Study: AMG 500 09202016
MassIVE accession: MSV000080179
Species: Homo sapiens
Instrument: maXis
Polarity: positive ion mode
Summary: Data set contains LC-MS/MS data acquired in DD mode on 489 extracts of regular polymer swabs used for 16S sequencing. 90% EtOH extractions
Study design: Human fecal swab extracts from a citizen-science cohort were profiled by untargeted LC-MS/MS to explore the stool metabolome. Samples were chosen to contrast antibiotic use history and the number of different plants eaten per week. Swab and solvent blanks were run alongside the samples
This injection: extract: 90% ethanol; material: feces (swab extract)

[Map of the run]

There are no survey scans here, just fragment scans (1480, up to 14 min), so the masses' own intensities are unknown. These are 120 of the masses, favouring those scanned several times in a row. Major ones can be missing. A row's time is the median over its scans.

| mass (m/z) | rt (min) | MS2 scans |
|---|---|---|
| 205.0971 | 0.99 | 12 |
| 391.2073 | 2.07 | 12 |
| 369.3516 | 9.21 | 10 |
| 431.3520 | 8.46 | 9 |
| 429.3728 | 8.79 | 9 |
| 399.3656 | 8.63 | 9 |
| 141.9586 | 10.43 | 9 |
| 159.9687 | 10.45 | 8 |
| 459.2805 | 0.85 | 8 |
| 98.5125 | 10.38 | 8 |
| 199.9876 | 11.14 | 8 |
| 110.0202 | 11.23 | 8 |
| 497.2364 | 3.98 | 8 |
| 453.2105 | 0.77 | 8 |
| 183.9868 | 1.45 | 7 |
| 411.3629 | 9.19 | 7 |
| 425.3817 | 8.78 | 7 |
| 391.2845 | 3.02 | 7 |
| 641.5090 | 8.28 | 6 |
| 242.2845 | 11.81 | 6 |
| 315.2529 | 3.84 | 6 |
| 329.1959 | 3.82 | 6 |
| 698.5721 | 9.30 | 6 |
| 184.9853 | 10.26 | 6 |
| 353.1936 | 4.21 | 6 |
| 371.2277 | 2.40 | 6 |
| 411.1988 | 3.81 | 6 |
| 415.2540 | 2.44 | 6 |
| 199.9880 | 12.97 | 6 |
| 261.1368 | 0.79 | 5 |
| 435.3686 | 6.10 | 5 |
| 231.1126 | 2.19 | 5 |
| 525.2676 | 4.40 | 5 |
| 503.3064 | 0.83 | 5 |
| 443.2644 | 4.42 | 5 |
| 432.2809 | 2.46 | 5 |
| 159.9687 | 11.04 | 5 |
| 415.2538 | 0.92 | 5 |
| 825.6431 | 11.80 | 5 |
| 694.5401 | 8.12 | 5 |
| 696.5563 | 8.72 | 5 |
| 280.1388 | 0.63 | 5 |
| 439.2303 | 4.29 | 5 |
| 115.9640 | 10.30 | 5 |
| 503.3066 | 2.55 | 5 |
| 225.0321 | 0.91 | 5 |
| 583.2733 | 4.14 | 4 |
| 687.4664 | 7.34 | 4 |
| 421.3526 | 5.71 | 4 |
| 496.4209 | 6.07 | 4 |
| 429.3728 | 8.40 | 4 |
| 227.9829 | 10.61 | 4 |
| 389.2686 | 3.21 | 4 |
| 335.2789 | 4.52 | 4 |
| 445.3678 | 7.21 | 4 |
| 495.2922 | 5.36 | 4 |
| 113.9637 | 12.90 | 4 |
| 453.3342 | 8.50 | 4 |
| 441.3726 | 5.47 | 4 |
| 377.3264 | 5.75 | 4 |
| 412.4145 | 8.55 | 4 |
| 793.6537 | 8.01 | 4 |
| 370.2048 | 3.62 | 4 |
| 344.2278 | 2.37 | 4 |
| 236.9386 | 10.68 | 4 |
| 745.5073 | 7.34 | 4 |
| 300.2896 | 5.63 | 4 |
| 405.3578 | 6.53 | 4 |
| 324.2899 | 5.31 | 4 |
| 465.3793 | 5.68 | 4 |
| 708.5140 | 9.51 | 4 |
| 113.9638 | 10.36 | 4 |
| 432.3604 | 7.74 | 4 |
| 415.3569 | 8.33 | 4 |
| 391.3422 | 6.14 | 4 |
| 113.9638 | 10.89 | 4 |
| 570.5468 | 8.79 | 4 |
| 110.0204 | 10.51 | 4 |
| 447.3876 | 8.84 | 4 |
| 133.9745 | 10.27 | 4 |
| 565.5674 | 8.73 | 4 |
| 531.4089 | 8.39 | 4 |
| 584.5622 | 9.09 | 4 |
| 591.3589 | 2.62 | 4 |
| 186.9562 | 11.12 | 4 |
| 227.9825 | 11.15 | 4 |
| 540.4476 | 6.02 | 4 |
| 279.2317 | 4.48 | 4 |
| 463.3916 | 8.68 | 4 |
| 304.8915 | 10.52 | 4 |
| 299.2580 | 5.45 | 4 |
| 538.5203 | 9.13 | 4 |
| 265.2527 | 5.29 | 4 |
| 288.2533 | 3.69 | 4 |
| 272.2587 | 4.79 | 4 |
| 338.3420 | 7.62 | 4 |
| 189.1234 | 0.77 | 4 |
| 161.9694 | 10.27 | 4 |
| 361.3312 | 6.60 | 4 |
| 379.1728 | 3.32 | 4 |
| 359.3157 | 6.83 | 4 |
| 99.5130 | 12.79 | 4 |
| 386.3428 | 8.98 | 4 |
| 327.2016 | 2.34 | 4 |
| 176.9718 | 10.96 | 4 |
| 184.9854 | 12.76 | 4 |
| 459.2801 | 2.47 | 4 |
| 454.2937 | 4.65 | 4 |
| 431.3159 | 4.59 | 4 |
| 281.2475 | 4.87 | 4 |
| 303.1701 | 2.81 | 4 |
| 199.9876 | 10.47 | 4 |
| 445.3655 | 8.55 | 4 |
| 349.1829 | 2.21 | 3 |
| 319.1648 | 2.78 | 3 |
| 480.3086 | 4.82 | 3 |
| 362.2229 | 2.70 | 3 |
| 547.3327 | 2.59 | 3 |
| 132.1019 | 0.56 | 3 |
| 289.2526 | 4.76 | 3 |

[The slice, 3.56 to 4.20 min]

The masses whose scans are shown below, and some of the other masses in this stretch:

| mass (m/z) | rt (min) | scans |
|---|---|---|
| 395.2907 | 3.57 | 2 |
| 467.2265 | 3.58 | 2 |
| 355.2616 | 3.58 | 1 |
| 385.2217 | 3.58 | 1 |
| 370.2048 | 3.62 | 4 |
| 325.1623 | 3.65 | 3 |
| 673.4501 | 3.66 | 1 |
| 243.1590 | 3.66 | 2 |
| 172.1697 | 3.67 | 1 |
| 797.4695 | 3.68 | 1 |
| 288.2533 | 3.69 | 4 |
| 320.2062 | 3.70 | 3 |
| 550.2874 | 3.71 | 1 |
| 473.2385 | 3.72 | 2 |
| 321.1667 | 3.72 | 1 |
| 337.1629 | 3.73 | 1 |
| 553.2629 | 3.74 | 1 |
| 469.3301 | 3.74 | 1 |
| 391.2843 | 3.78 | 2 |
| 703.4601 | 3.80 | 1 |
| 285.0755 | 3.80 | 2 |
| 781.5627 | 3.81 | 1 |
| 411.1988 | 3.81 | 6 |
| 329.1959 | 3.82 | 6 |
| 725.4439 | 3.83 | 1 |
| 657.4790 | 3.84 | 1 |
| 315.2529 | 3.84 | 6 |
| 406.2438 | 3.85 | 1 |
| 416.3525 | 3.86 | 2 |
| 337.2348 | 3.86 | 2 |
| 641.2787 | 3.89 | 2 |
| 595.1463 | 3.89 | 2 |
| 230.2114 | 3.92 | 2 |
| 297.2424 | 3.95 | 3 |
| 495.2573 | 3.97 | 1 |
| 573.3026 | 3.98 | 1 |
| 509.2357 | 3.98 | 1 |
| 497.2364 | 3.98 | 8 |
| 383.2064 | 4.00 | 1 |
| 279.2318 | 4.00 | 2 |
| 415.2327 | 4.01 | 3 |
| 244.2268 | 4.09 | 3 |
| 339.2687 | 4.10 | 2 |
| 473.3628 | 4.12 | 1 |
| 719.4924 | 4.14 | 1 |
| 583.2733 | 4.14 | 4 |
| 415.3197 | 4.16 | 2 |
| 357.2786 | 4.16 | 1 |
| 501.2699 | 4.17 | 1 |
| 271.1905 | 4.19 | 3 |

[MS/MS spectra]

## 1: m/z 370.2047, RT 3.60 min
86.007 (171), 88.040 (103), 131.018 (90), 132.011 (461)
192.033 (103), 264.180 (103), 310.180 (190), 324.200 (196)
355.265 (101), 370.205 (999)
Ion formula probably C19H32NO4S+.
Annotated peaks:
- 86.007: C3H4NS+
- 88.040: C3H6NO2+
- 132.011: C4H6NO2S+
- 192.033: C6H10NO4S+ (loss of C13H22)
- 324.200: C18H30NO2S+ (loss of CH2O2)
- 370.205: C19H32NO4S+ precursor

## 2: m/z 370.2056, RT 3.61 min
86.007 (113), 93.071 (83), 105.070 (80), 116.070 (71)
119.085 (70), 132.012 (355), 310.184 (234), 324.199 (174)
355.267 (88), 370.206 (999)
Ion formula probably C19H32NO4S+.
Annotated peaks:
- 93.071: C7H9+
- 105.070: C8H9+
- 116.070: C5H10NO2+
- 119.085: C9H11+
- 132.012: C4H6NO2S+
- 310.184: C17H28NO2S+ (loss of C2H4O2)
- 324.199: C18H30NO2S+ (loss of CH2O2)
- 370.206: C19H32NO4S+ precursor

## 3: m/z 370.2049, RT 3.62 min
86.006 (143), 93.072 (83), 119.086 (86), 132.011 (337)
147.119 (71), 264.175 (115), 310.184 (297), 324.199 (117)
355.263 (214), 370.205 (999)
Ion formula probably C19H32NO4S+. This scan alone may not settle the call.
Annotated peaks:
- 86.006: C3H4NS+
- 119.086: C9H11+
- 132.011: C4H6NO2S+
- 264.175: C19H22N+
- 310.184: C17H28NO2S+ (loss of C2H4O2)
- 324.199: C18H30NO2S+ (loss of CH2O2)
- 370.205: C19H32NO4S+ precursor

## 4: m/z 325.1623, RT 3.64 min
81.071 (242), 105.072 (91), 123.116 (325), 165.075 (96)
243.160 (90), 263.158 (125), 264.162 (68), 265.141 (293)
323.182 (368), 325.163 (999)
Ion formula probably C15H26NaO6+.

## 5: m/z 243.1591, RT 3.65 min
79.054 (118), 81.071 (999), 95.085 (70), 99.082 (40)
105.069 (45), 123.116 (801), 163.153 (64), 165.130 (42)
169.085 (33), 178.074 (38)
The ion is C13H23O4+. This scan alone may not settle the call.

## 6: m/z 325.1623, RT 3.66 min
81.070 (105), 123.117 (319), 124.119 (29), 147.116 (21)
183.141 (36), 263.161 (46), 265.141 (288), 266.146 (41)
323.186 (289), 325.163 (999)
Ion formula probably C15H26NaO6+. This scan alone may not settle the call.
Annotated peaks:
- 81.070: C6H9+
- 123.117: C9H15+
- 147.116: C11H15+
- 263.161: C14H24NaO3+ (loss of CH2O3)
- 265.141: C13H22NaO4+ (loss of C2H4O2)
- 325.163: C15H26NaO6+ precursor

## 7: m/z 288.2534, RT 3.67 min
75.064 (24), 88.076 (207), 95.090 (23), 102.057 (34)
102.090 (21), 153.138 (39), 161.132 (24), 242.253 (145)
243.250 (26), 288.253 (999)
C16H34NO3+; most likely C16H33NO3 as [M+H]+. No structure assigned.

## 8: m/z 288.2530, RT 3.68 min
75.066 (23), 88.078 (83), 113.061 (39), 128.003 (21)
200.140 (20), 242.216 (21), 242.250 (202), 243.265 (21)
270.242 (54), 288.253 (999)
The ion is C16H34NO3+.

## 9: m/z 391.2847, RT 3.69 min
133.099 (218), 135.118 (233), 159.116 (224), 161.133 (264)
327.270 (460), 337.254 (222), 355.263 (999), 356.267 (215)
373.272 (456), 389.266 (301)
The ion is C24H39O4+. This scan alone may not settle the call.

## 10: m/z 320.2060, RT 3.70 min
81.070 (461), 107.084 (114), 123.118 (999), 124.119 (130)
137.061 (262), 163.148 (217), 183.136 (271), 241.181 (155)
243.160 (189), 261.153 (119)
Ion formula probably C15H30NO6+. This scan alone may not settle the call.
Annotated peaks:
- 81.070: C6H9+
- 123.118: C9H15+ (loss of C6H15NO6)
- 163.148: C12H19+
- 243.160: C13H23O4+ (loss of C2H7NO2)

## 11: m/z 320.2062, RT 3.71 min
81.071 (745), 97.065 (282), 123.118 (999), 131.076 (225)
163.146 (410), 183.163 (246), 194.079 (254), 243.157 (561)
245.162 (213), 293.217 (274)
Ion formula probably C15H30NO6+. This scan alone may not settle the call.

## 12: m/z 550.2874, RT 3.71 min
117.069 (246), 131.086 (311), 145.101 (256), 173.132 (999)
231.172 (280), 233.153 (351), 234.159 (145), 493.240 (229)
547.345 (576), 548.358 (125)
Small ions: 145.101 C11H13+, 131.086 C10H11+.

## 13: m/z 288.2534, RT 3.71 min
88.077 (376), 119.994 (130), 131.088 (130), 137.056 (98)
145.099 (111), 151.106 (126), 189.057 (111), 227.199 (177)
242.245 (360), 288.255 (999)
C16H34NO3+; most likely C16H33NO3 as [M+H]+. No structure assigned.

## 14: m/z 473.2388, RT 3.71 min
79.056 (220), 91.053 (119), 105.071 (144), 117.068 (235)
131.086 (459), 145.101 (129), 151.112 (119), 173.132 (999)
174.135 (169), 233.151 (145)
Ion formula probably C23H37O10+.
Annotated peaks:
- 105.071: C8H9+
- 131.086: C10H11+
- 145.101: C11H13+
- 151.112: C10H15O+
- 173.132: C13H17+

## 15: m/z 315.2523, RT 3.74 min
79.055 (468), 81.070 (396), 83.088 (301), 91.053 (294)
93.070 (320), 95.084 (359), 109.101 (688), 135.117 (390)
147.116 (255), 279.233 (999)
Ion formula probably C18H35O4+.
Annotated peaks:
- 79.055: C6H7+
- 81.070: C6H9+
- 91.053: C7H7+
- 93.070: C7H9+
- 109.101: C8H13+
- 135.117: C10H15+
- 147.116: C11H15+
- 279.233: C18H31O2+ (loss of 2 H2O)

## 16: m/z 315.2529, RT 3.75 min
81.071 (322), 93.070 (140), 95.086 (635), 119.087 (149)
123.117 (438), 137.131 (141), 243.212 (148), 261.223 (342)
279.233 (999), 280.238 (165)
The ion is C18H35O4+. This scan alone may not settle the call.
Annotated peaks:
- 81.071: C6H9+
- 93.070: C7H9+
- 95.086: C7H11+
- 123.117: C9H15+ (loss of C9H20O4)
- 243.212: C18H27+
- 279.233: C18H31O2+ (loss of 2 H2O)

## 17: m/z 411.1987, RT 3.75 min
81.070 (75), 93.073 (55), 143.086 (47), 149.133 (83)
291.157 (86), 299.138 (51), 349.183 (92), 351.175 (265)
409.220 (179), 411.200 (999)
Ion formula probably C19H32NaO8+.

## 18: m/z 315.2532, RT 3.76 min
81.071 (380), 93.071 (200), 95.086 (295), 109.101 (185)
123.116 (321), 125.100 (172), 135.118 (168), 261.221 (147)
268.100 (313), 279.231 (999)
The ion is C18H35O4+. This scan alone may not settle the call.
Annotated peaks:
- 95.086: C7H11+
- 109.101: C8H13+
- 123.116: C9H15+ (loss of C9H20O4)
- 135.118: C10H15+
- 261.221: C18H29O+ (loss of 3 H2O)
- 279.231: C18H31O2+ (loss of 2 H2O)

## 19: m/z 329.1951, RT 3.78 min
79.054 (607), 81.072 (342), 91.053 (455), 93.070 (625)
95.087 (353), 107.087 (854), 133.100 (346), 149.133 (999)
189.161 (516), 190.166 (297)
The ion is C17H29O6+. This scan alone may not settle the call.

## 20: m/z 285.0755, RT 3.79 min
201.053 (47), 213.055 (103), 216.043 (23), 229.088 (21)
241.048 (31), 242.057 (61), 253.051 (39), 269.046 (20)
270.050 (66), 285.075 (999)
Likely biochanin A, COc1ccc(-c2coc3cc(O)cc(O)c3c2=O)cc1 or a close isomer (C16H12O5, [M+H]+).

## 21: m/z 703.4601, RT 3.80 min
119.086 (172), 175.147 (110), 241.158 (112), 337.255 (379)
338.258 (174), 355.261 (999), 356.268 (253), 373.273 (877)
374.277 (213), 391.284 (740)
No annotation.

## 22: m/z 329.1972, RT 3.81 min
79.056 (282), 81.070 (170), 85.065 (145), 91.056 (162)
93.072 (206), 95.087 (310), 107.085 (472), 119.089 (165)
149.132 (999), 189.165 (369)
C17H29O6+; most likely C17H28O6 as [M+H]+. No structure assigned. Class: Carboxylic acids and derivatives. This scan alone may not settle the call.
Annotated peaks:
- 81.070: C6H9+
- 85.065: C5H9O+
- 107.085: C8H11+
- 149.132: C11H17+ (loss of C6H12O6)
- 189.165: C14H21+ (loss of C3H8O6)

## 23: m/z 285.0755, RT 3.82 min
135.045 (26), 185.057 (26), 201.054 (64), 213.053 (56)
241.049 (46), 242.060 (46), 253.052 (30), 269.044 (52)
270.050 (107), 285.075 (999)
The ion is C16H13O5+.

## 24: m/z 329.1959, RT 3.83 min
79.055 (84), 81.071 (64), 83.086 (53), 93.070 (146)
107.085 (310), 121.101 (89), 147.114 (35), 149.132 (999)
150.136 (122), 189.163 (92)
C17H29O6+; most likely C17H28O6 as [M+H]+. No structure assigned. Class: Carboxylic acids and derivatives.
Annotated peaks:
- 79.055: C6H7+
- 81.071: C6H9+
- 83.086: C6H11+
- 93.070: C7H9+
- 107.085: C8H11+
- 121.101: C9H13+
- 149.132: C11H17+ (loss of C6H12O6)

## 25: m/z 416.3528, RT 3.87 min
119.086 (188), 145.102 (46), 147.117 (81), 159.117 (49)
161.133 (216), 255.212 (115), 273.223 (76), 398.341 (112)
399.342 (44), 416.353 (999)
Likely Tomatidine, CC1CCC2(NC1)OC1CC3C4CCC5CC(O)CCC5(C)C4CCC3(C)C1C2C or a close isomer (C27H45NO2, [M+H]+). Class: Steroids and steroid derivatives.
Chance of each structure for C27H45NO2 [M+H]+:
- Tomatidine, CC1CCC2(NC1)OC1CC3C4CCC5CC(O)CCC5(C)C4CCC3(C)C1C2C: 0.47
- CC1=C(CCC(C)CN)OC2CC3C4CCC5CC(O)CCC5(C)C4CCC3(C)C12: 0.06
- not listed: 0.47
Annotated peaks:
- 119.086: C9H11+
- 145.102: C11H13+
- 147.117: C11H15+
- 159.117: C12H15+
- 161.133: C12H17+
- 398.341: C27H44NO+ (loss of H2O)
- 416.353: C27H46NO2+ precursor

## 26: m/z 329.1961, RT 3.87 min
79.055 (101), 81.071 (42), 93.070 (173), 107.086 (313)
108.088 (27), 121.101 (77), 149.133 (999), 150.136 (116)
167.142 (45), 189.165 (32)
C17H29O6+; most likely C17H28O6 as [M+H]+. No structure assigned. Class: Carboxylic acids and derivatives.
Annotated peaks:
- 79.055: C6H7+
- 93.070: C7H9+
- 107.086: C8H11+
- 121.101: C9H13+
- 149.133: C11H17+ (loss of C6H12O6)
- 167.142: C11H19O+ (loss of C6H10O5)

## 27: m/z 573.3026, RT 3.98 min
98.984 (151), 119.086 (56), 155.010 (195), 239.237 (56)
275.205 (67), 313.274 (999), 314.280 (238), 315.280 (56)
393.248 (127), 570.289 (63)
Likely the lipid LPI 16:0 (C25H49O12P, [M+H]+).
Annotated peaks:
- 98.984: H4O4P+
- 119.086: C9H11+
- 155.010: C3H8O5P+
- 239.237: C16H31O+
- 313.274: C19H37O3+
- 393.248: C19H37O8+ (loss of C6H13O4P)

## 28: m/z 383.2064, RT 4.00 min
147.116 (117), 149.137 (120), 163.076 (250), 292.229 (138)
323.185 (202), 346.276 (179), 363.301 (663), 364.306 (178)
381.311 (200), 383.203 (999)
Precursor loses C2H4O2 to 323.185.

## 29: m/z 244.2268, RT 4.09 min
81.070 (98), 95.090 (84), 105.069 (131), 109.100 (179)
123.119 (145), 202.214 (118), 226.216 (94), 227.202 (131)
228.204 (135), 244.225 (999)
Precursor loses H2O to 226.216.

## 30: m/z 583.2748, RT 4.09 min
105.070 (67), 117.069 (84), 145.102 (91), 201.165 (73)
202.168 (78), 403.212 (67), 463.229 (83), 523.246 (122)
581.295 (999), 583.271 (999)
Small ions: 105.070 C8H9+.

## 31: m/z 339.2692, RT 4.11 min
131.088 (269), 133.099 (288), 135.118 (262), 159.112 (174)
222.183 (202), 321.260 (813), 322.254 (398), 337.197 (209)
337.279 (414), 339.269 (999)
Precursor loses H2O to 321.260.

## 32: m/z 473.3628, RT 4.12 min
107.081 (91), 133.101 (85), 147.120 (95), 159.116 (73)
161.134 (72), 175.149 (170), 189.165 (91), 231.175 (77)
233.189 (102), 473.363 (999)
The ion is C30H49O4+.

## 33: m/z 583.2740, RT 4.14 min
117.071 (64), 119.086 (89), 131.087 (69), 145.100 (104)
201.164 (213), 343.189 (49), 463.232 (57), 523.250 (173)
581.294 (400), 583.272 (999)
No confident match or formula.

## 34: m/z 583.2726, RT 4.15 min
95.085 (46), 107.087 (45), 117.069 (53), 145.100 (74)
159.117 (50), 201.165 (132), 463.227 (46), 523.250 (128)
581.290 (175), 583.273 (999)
Small ions: 159.117 C12H15+, 95.085 C7H11+.

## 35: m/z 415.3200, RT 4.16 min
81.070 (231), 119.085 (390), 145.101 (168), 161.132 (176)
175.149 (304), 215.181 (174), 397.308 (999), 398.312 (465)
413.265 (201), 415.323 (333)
The ion is C27H43O3+.

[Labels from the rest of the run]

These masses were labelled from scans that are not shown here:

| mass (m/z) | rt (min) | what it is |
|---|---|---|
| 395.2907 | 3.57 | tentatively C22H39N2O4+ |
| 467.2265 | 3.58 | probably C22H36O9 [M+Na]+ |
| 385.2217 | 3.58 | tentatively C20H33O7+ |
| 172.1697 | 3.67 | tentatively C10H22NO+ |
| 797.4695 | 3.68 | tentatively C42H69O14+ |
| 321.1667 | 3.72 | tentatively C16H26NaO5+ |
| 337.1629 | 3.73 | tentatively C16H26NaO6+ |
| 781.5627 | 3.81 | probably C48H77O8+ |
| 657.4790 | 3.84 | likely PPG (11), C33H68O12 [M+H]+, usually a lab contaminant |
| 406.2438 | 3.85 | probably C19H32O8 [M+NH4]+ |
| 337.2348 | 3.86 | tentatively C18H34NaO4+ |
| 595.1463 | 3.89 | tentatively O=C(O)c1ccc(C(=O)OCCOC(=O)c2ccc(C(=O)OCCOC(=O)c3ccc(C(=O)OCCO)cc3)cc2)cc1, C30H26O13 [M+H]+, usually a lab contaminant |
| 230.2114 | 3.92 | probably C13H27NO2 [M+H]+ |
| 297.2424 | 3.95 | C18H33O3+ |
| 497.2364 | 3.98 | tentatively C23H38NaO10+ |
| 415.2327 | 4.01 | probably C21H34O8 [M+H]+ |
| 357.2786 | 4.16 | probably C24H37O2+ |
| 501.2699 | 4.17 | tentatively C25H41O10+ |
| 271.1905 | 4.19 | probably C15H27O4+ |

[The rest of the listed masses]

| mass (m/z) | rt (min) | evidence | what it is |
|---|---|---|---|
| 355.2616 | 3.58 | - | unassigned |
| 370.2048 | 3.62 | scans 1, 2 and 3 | tentatively C19H32NO4S+ |
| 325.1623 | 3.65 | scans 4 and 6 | tentatively C15H26NaO6+ |
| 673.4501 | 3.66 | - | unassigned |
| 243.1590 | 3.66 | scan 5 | probably C13H23O4+ |
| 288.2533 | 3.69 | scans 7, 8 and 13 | probably C16H33NO3 [M+H]+ |
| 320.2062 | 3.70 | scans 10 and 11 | tentatively C15H30NO6+ |
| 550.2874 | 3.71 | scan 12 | unassigned |
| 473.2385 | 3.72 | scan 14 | tentatively C23H37O10+ |
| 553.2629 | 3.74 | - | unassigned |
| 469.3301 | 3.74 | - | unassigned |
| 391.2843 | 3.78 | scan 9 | probably C24H39O4+ |
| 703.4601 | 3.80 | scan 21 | unassigned |
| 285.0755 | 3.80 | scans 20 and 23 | likely biochanin A or an isomer, C16H12O5 [M+H]+ |
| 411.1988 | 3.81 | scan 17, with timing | probably [M+Na]+ of the molecule that gives 406.2438 (C19H32O8) |
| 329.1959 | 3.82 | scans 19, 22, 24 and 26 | probably C17H28O6 [M+H]+ |
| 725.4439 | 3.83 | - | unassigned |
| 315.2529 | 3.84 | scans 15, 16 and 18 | tentatively C18H35O4+ |
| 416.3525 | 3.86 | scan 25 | likely Tomatidine or an isomer, C27H45NO2 [M+H]+ |
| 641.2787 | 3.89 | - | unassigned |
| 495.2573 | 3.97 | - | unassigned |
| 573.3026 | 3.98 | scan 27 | likely LPI 16:0, C25H49O12P [M+H]+ |
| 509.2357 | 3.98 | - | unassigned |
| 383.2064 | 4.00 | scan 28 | unassigned |
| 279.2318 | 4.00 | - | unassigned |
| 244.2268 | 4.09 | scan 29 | unassigned |
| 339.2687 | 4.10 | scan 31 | unassigned |
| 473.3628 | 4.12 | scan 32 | probably C30H49O4+ |
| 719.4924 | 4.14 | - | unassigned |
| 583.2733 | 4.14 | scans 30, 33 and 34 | unassigned |
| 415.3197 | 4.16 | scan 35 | probably C27H43O3+ |

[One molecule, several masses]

- At 3.85 min, 2 masses probably come from one molecule, C19H32O8: 406.2438 [M+NH4]+ and 411.1988 [M+Na]+.